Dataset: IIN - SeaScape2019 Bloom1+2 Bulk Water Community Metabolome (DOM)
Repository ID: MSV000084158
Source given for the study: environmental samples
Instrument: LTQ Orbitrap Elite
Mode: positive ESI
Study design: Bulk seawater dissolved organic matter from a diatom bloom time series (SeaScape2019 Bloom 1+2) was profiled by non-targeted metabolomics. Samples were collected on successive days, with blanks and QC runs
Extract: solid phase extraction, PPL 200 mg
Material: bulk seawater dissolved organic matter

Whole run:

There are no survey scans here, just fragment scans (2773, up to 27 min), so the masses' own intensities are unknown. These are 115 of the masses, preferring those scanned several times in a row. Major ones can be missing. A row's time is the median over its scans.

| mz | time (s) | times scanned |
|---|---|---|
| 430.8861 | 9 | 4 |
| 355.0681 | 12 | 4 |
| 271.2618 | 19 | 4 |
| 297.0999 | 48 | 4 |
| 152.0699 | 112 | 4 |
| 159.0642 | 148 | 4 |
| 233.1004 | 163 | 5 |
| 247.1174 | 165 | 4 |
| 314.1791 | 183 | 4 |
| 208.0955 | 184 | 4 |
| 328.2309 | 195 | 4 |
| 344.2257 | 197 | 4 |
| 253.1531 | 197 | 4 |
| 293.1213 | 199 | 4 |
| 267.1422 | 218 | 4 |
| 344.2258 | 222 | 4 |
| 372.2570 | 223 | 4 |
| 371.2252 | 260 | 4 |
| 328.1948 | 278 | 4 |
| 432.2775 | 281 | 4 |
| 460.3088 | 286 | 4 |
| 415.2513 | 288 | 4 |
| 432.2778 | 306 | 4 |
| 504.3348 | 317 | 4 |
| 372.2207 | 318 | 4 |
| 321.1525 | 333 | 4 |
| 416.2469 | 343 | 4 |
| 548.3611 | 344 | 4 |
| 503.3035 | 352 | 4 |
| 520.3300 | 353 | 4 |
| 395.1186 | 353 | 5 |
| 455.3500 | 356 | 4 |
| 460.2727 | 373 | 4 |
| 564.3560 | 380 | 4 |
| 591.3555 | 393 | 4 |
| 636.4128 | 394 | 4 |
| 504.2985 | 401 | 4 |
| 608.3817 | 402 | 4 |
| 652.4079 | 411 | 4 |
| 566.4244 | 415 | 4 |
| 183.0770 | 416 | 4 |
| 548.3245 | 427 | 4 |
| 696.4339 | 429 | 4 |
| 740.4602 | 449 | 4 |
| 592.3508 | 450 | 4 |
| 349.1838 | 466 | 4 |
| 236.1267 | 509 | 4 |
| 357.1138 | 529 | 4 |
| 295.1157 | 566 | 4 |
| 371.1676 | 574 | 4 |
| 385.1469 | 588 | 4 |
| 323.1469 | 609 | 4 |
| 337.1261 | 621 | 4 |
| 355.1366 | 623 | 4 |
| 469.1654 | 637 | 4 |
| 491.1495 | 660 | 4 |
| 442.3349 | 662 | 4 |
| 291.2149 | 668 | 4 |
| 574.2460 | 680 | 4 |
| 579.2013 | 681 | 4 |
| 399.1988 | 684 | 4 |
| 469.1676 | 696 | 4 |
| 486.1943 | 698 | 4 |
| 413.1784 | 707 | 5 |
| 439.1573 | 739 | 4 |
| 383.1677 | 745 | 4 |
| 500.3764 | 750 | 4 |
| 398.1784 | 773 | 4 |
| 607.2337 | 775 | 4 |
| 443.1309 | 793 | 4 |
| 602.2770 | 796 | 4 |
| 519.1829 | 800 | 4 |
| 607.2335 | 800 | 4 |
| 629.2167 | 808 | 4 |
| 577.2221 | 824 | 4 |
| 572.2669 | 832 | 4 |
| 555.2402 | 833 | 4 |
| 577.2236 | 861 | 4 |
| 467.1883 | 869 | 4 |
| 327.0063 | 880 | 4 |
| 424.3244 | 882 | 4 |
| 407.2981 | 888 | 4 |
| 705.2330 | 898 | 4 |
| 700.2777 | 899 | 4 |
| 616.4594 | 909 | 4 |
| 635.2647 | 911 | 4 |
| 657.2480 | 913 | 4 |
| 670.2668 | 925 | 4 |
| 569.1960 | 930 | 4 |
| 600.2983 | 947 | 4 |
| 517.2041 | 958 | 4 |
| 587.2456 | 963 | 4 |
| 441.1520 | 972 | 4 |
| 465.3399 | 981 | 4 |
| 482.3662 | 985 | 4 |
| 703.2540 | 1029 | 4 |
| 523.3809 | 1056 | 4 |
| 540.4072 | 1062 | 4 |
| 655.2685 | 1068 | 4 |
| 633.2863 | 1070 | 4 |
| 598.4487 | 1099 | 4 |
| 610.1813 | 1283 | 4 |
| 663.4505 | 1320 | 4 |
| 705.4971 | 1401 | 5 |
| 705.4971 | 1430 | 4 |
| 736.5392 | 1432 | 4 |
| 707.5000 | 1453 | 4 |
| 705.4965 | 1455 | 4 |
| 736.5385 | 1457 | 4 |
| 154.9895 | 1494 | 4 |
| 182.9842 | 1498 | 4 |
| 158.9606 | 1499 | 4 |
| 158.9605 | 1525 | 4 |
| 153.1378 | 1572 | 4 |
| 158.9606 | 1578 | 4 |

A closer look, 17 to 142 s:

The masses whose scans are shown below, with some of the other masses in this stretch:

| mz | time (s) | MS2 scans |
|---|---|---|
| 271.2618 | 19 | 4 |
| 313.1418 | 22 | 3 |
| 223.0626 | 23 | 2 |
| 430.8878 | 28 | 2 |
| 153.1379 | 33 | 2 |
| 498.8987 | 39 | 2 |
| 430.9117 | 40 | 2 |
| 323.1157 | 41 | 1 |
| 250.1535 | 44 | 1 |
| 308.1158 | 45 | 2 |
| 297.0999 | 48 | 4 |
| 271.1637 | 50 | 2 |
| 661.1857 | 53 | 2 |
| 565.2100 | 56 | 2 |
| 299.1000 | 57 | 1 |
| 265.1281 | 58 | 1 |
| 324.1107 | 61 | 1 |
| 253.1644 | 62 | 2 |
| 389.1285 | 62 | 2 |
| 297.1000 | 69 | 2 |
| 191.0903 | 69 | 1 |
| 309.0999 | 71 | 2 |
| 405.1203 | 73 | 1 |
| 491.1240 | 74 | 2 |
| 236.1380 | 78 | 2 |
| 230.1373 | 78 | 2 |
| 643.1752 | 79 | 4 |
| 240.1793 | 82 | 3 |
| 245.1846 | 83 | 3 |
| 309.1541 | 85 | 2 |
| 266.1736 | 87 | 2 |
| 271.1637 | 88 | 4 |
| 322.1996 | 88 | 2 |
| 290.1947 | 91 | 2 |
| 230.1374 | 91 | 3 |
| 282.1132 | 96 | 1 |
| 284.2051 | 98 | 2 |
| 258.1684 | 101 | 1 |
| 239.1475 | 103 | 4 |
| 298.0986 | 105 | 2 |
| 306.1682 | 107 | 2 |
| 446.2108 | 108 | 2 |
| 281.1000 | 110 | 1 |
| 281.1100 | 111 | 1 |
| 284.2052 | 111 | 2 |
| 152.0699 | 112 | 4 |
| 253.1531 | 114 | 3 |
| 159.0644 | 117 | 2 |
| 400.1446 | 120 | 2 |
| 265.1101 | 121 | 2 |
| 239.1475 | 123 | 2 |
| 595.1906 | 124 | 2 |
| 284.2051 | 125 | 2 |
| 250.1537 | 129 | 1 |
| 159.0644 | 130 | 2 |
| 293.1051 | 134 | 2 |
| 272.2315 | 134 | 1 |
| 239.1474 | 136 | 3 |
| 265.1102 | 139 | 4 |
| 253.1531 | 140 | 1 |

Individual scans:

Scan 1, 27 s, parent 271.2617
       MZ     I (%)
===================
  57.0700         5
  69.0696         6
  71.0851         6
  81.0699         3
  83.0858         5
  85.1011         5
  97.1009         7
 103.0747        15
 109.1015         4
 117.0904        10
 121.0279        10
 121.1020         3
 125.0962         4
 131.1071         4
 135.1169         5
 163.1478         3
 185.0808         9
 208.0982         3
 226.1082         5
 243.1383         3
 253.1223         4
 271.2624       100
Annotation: C17H35O2+; most likely C17H34O2 as [M+H]+. No structure assigned. (p = 0.97).
Peak assignments: 57.0700 C4H9+; 69.0696 C5H9+; 71.0851 C5H11+; 81.0699 C6H9+; 83.0858 C6H11+; 85.1011 C6H13+; 97.1009 C7H13+; 103.0747 C5H11O2+; 109.1015 C8H13+; 117.0904 C6H13O2+; 125.0962 C8H13O+; 131.1071 C7H15O2+; 135.1169 C10H15+; 271.2624 C17H35O2+ precursor

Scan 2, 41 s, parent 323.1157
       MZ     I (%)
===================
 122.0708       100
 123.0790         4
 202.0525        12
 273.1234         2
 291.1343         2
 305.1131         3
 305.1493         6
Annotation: C14H19N4O3S+; most likely C14H19N4O3S as [M]+. No structure assigned. (p = 0.97). Class: Diazines.
Peak assignments: 122.0708 C6H8N3+; 202.0525 C8H12NO3S+
Candidates for C14H19N4O3S [M]+, with the chance of each: Cc1ncc(C[n+]2csc(CCOC(=O)CO)c2C)c(N)n1 (0.50); something else (0.50)

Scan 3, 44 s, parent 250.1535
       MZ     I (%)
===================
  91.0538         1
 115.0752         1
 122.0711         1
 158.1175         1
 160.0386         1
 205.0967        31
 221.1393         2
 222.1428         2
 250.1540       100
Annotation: Best ion formula, uncertain: C13H20N3O2+. (p = 0.64).
Peak assignments: 205.0967 C11H13N2O2+ loss of C2H7N; 250.1540 C13H20N3O2+ precursor

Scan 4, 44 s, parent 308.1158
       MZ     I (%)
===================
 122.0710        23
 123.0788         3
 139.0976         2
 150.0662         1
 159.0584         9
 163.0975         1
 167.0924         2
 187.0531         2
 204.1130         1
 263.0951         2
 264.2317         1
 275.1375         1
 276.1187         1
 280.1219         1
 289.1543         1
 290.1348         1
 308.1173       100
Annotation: Ion formula C13H18N5O2S+; adduct and structure open. (p = 0.91).
Peak assignments: 122.0710 C6H8N3+; 123.0788 C6H9N3+•; 139.0976 C6H11N4+; 159.0584 C6H11N2OS+; 167.0924 C7H11N4O+; 187.0531 C7H11N2O2S+; 263.0951 C12H15N4OS+ loss of CH3NO; 280.1219 C12H18N5OS+ loss of CO; 308.1173 C13H18N5O2S+ precursor

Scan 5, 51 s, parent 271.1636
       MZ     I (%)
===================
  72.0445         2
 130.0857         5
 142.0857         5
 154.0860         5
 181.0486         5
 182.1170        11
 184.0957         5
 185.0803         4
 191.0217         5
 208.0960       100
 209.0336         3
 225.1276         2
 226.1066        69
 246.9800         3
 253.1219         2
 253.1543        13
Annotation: C13H23N2O4+; most likely C13H22N2O4 as [M+H]+. No structure assigned. (p = 0.75).
Peak assignments: 130.0857 C6H12NO2+; 142.0857 C7H12NO2+; 154.0860 C8H12NO2+; 182.1170 C10H16NO2+ loss of C3H7NO2; 184.0957 C9H14NO3+ loss of C4H9NO; 208.0960 C11H14NO3+; 226.1066 C11H16NO4+ loss of C2H7N; 253.1543 C13H21N2O3+ loss of H2O

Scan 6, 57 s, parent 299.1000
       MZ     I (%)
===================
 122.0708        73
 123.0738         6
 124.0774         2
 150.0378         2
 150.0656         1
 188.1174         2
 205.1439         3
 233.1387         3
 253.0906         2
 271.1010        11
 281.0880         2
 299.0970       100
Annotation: Low-mass fragments fit 122.0708 C6H8N3+. Candidate ion formulas, none certain: C11H16ClN6O2+, score 0.29. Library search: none.

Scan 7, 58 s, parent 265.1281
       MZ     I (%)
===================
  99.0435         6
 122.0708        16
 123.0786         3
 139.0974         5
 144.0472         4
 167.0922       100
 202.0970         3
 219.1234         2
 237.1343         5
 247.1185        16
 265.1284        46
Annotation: C12H17N4O3+; most likely C12H16N4O3 as [M+H]+. No structure assigned. (p = 0.76).
Peak assignments: 99.0435 C5H7O2+; 122.0708 C6H8N3+; 139.0974 C6H11N4+; 167.0922 C7H11N4O+ loss of C5H6O2; 237.1343 C11H17N4O2+ loss of CO; 247.1185 C12H15N4O2+ loss of H2O; 265.1284 C12H17N4O3+ precursor

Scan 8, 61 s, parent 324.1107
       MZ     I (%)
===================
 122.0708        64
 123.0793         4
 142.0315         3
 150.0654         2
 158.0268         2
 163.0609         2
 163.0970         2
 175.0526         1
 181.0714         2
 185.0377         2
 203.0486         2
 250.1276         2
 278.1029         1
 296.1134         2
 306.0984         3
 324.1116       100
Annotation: Ion formula C13H18N5O3S+; adduct and structure open. (p = 0.94).
Peak assignments: 122.0708 C6H8N3+; 123.0793 C8H11O+; 142.0315 C6H8NOS+; 324.1116 C13H18N5O3S+ precursor

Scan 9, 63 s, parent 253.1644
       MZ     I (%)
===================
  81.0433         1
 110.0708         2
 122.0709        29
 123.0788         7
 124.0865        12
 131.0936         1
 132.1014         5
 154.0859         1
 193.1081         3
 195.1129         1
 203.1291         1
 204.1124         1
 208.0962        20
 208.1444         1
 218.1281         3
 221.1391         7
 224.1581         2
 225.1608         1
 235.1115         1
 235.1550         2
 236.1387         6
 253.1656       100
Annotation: Ion formula C12H21N4O2+; adduct and structure open. (p = 0.99).
Peak assignments: 110.0708 C5H8N3+; 122.0709 C6H8N3+; 123.0788 C6H9N3+•; 124.0865 C6H10N3+; 132.1014 C6H14NO2+; 154.0859 C8H12NO2+ loss of C4H9N3; 193.1081 C9H13N4O+ loss of C3H8O; 204.1124 C11H14N3O+; 208.1444 C11H18N3O+ loss of CH3NO; 218.1281 C12H16N3O+ loss of H2O + NH3; 235.1550 C12H19N4O+ loss of H2O; 236.1387 C12H18N3O2+ loss of NH3; 253.1656 C12H21N4O2+ precursor

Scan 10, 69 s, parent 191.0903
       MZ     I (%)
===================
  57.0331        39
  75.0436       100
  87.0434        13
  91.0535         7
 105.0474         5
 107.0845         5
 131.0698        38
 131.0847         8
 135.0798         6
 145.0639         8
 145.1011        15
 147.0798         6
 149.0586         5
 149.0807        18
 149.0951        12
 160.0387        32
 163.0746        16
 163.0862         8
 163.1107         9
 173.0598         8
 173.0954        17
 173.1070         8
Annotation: Precursor loses C2H2O to 149.0807, C2H4O2 to 131.0698. Candidate ion formulas, none certain: C8H15O5+, score 0.62. If right, neutral C8H14O5, [M+H]+. Under C8H15O5+: fragment formulas: 149.0807 C6H13O4+, 131.0698 C6H11O3+, 91.0535 C7H7+, 87.0434 C4H7O2+, 75.0436 C3H7O2+, 57.0331 C3H5O+. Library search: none.

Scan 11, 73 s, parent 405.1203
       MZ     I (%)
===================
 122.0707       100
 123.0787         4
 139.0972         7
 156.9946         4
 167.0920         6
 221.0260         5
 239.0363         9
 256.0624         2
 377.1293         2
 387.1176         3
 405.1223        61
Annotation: Low-mass fragments fit 167.0920 C7H11N4O+, 139.0972 C6H11N4+, 122.0707 C6H8N3+. No confident formula. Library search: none.

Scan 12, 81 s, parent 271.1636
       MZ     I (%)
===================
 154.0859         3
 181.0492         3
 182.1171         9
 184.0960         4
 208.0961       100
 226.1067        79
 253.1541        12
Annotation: C13H23N2O4+; most likely C13H22N2O4 as [M+H]+. No structure assigned. (p = 0.76).
Peak assignments: 182.1171 C10H16NO2+ loss of C3H7NO2; 184.0960 C9H14NO3+ loss of C4H9NO; 208.0961 C11H14NO3+; 226.1067 C11H16NO4+ loss of C2H7N; 253.1541 C13H21N2O3+ loss of H2O

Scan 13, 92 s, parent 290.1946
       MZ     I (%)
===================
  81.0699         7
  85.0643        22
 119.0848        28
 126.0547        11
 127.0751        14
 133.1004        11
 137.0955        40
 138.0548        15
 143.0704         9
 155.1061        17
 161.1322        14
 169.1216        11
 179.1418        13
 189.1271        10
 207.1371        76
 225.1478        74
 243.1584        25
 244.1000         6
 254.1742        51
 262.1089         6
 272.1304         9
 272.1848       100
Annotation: Ion formula C14H28NO5+; adduct and structure open. (p = 0.99).
Peak assignments: 81.0699 C6H9+; 85.0643 C5H9O+; 119.0848 C9H11+; 126.0547 C6H8NO2+; 127.0751 C7H11O2+; 133.1004 C10H13+; 137.0955 C9H13O+; 138.0548 C7H8NO2+; 143.0704 C7H11O3+; 155.1061 C9H15O2+; 161.1322 C12H17+; 169.1216 C10H17O2+; 179.1418 C12H19O+; 189.1271 C13H17O+; 207.1371 C13H19O2+; 225.1478 C13H21O3+; 243.1584 C13H23O4+ loss of CH5NO; 254.1742 C14H24NO3+ loss of 2 H2O; 272.1848 C14H26NO4+ loss of H2O

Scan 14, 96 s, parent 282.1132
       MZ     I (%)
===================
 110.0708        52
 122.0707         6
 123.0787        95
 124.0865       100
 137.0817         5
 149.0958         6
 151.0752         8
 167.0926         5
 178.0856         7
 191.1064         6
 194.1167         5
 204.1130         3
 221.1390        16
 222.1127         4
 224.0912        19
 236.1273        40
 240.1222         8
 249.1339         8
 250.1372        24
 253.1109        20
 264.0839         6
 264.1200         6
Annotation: Low-mass fragments fit 149.0958 C10H13O+, 137.0817 C6H9N4+, 124.0865 C6H10N3+, 110.0708 C5H8N3+. No confident formula. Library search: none.

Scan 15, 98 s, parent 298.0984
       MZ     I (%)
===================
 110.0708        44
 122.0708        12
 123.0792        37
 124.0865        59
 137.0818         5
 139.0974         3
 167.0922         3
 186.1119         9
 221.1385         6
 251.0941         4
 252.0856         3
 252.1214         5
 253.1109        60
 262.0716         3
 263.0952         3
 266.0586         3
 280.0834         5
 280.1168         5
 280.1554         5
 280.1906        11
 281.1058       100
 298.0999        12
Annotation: Low-mass fragments fit 137.0818 C6H9N4+, 124.0865 C6H10N3+, 110.0708 C5H8N3+. No confident formula. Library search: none.

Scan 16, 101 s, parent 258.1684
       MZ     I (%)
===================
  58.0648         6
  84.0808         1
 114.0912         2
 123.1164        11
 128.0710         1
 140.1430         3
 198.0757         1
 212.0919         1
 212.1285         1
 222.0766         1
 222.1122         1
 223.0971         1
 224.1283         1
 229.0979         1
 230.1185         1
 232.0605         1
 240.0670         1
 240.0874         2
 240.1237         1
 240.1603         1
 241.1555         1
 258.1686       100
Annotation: C13H24NO4+; most likely C13H23NO4 as [M+H]+. No structure assigned. (p = 0.72).
Peak assignments: 58.0648 C3H8N+; 84.0808 C5H10N+; 114.0912 C6H12NO+; 123.1164 C9H15+; 128.0710 C6H10NO2+; 140.1430 C9H18N+; 224.1283 C12H18NO3+; 258.1686 C13H24NO4+ precursor
Candidates for C13H23NO4 [M+H]+, with the chance of each: 4-oxo-4-(2,2,6,6-tetramethylpiperidin-4-yl)oxybutanoic acid, CC1(C)CC(OC(=O)CCC(=O)O)CC(C)(C)N1 (0.12); COC(=O)CC(=O)OC1CC(C)(C)NC(C)(C)C1 (0.06); something else (0.82)

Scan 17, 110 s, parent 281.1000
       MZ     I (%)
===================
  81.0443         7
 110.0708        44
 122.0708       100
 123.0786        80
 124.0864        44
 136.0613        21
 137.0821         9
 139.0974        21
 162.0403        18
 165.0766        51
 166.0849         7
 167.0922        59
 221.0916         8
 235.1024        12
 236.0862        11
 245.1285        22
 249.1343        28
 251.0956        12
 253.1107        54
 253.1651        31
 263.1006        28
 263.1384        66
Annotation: Low-mass fragments fit 167.0922 C7H11N4O+, 162.0403 C6H4N5O+, 139.0974 C6H11N4+, 137.0821 C6H9N4+, 136.0613 C5H6N5+, 124.0864 C6H10N3+, 122.0708 C6H8N3+, 110.0708 C5H8N3+, 81.0443 C4H5N2+. No confident formula. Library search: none.

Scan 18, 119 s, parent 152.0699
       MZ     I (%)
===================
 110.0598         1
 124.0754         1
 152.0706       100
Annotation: Ion formula C8H10NO2+; adduct and structure open. (p = 1.00).
Peak assignments: 110.0598 C6H8NO+ loss of C2H2O; 124.0754 C7H10NO+ loss of CO; 152.0706 C8H10NO2+ precursor
Candidates for C8H9NO2 [M+H]+, with the chance of each: Acetaminophen, CC(=O)Nc1ccc(O)cc1 (0.14); something else (0.86)

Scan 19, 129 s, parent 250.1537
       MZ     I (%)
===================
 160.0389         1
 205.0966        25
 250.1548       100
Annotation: Best ion formula, uncertain: C13H20N3O2+. (p = 0.64).
Peak assignments: 205.0966 C11H13N2O2+ loss of C2H7N; 250.1548 C13H20N3O2+ precursor

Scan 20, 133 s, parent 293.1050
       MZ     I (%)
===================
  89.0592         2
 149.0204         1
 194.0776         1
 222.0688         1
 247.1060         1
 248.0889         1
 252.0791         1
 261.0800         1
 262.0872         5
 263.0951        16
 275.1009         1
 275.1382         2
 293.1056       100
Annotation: Precursor loses CH2O to 263.0951. Candidate ion formulas, none certain: C13H17N4O2S+, score 0.58. If right, neutral C13H16N4O2S, [M+H]+. Under C13H17N4O2S+: peaks explained: 263.0951 C12H15N4OS+, 261.0800 C12H13N4OS+, 252.0791 C11H14N3O2S+, 222.0688 C10H12N3OS+. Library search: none.

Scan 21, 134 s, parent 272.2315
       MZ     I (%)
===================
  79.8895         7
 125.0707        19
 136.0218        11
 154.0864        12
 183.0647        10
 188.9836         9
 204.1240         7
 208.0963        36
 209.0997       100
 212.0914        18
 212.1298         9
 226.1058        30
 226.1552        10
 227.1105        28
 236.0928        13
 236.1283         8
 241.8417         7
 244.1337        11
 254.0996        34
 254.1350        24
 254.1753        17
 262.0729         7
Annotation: No confident formula. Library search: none.

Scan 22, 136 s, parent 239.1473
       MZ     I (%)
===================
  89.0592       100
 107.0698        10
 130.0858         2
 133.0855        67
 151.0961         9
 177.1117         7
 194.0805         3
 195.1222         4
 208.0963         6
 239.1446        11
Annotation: [M+H]+ of C10H22O6, probably pentaethylene glycol, OCCOCCOCCOCCOCCO. (p = 0.84). Class: Organooxygen compounds.
Peak assignments: 89.0592 C4H9O2+ from *CCOCCO; 107.0698 C4H11O3+ from *OCCOCCO; 133.0855 C6H13O3+ from *CCOCCOCCO; 151.0961 C6H15O4+ from *OCCOCCOCCO; 177.1117 C8H17O4+ from *CCOCCOCCOCCO; 195.1222 C8H19O5+ loss of C2H4O
Candidates for C10H22O6 [M+H]+, with the chance of each: pentaethylene glycol, OCCOCCOCCOCCOCCO (0.84); something else (0.16)

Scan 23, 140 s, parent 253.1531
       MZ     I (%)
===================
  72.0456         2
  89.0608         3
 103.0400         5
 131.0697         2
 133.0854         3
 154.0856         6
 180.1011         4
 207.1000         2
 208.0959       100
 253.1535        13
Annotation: C13H21N2O3+; most likely C13H20N2O3 as [M+H]+. No structure assigned. (p = 0.74).
Peak assignments: 154.0856 C8H12NO2+ loss of C5H9NO; 180.1011 C10H14NO2+ loss of C3H7NO; 208.0959 C11H14NO3+ loss of C2H7N; 253.1535 C13H21N2O3+ precursor
Candidates for C13H20N2O3 [M+H]+, with the chance of each: COc1ccc(OC(=O)N(C)C)c(CN(C)C)c1 (0.06); COc1ccc(CN(C)C)c(OC(=O)N(C)C)c1 (0.04); something else (0.90)

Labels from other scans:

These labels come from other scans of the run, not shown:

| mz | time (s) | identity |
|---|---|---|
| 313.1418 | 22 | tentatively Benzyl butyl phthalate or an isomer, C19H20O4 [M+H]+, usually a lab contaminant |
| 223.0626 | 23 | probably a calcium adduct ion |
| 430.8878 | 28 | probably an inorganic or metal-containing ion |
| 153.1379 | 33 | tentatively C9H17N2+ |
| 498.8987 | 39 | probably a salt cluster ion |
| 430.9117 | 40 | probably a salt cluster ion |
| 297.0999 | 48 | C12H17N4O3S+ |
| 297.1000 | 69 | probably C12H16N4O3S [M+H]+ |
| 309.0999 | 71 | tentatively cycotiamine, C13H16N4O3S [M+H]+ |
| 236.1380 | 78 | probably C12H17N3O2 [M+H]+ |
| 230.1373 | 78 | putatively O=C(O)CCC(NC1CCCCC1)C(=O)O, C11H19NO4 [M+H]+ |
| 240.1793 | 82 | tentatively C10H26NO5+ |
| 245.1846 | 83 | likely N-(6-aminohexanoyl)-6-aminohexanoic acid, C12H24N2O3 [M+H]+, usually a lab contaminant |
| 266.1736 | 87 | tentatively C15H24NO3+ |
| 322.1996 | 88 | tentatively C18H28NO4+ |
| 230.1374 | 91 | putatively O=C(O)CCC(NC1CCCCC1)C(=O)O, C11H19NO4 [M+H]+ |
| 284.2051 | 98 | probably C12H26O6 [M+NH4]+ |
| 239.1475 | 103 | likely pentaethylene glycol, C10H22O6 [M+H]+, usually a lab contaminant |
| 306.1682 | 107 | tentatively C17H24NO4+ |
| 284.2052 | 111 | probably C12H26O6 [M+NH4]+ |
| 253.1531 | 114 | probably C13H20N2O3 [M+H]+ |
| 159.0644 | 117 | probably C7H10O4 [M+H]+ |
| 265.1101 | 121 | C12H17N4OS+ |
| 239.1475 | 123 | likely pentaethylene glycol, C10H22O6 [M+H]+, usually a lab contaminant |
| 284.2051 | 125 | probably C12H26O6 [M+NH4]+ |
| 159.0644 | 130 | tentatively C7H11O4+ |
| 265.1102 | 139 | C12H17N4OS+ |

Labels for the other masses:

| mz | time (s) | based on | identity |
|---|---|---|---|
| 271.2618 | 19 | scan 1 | probably C17H34O2 [M+H]+ |
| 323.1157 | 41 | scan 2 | probably C14H19N4O3S [M]+ |
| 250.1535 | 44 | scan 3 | tentatively C13H20N3O2+ |
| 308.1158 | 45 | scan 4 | C13H18N5O2S+ |
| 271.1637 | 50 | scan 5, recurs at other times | probably C13H22N2O4 [M+H]+ (perhaps background, or a peak's tail) |
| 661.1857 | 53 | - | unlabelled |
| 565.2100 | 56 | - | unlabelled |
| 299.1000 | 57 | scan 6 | unlabelled |
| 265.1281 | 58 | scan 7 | probably C12H16N4O3 [M+H]+ |
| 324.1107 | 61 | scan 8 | C13H18N5O3S+ |
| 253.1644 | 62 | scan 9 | C12H21N4O2+ |
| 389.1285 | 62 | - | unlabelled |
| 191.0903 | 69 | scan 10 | unlabelled |
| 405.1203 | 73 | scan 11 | unlabelled |
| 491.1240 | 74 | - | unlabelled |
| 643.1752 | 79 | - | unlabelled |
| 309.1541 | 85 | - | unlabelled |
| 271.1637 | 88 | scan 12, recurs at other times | probably C13H22N2O4 [M+H]+ (perhaps background, or a peak's tail) |
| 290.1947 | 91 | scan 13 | C14H28NO5+ |
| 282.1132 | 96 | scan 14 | unlabelled |
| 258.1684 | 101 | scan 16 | probably C13H23NO4 [M+H]+ |
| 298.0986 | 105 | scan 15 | unlabelled |
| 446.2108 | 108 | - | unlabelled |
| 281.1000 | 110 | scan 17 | unlabelled |
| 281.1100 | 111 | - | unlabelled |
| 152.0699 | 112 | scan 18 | C8H10NO2+ |
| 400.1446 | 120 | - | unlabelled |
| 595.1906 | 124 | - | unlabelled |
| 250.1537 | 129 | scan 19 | tentatively C13H20N3O2+ |
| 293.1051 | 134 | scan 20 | unlabelled |
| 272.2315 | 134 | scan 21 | unlabelled |
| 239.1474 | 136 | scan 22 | likely pentaethylene glycol, C10H22O6 [M+H]+, usually a lab contaminant |
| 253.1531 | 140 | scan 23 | probably C13H20N2O3 [M+H]+ |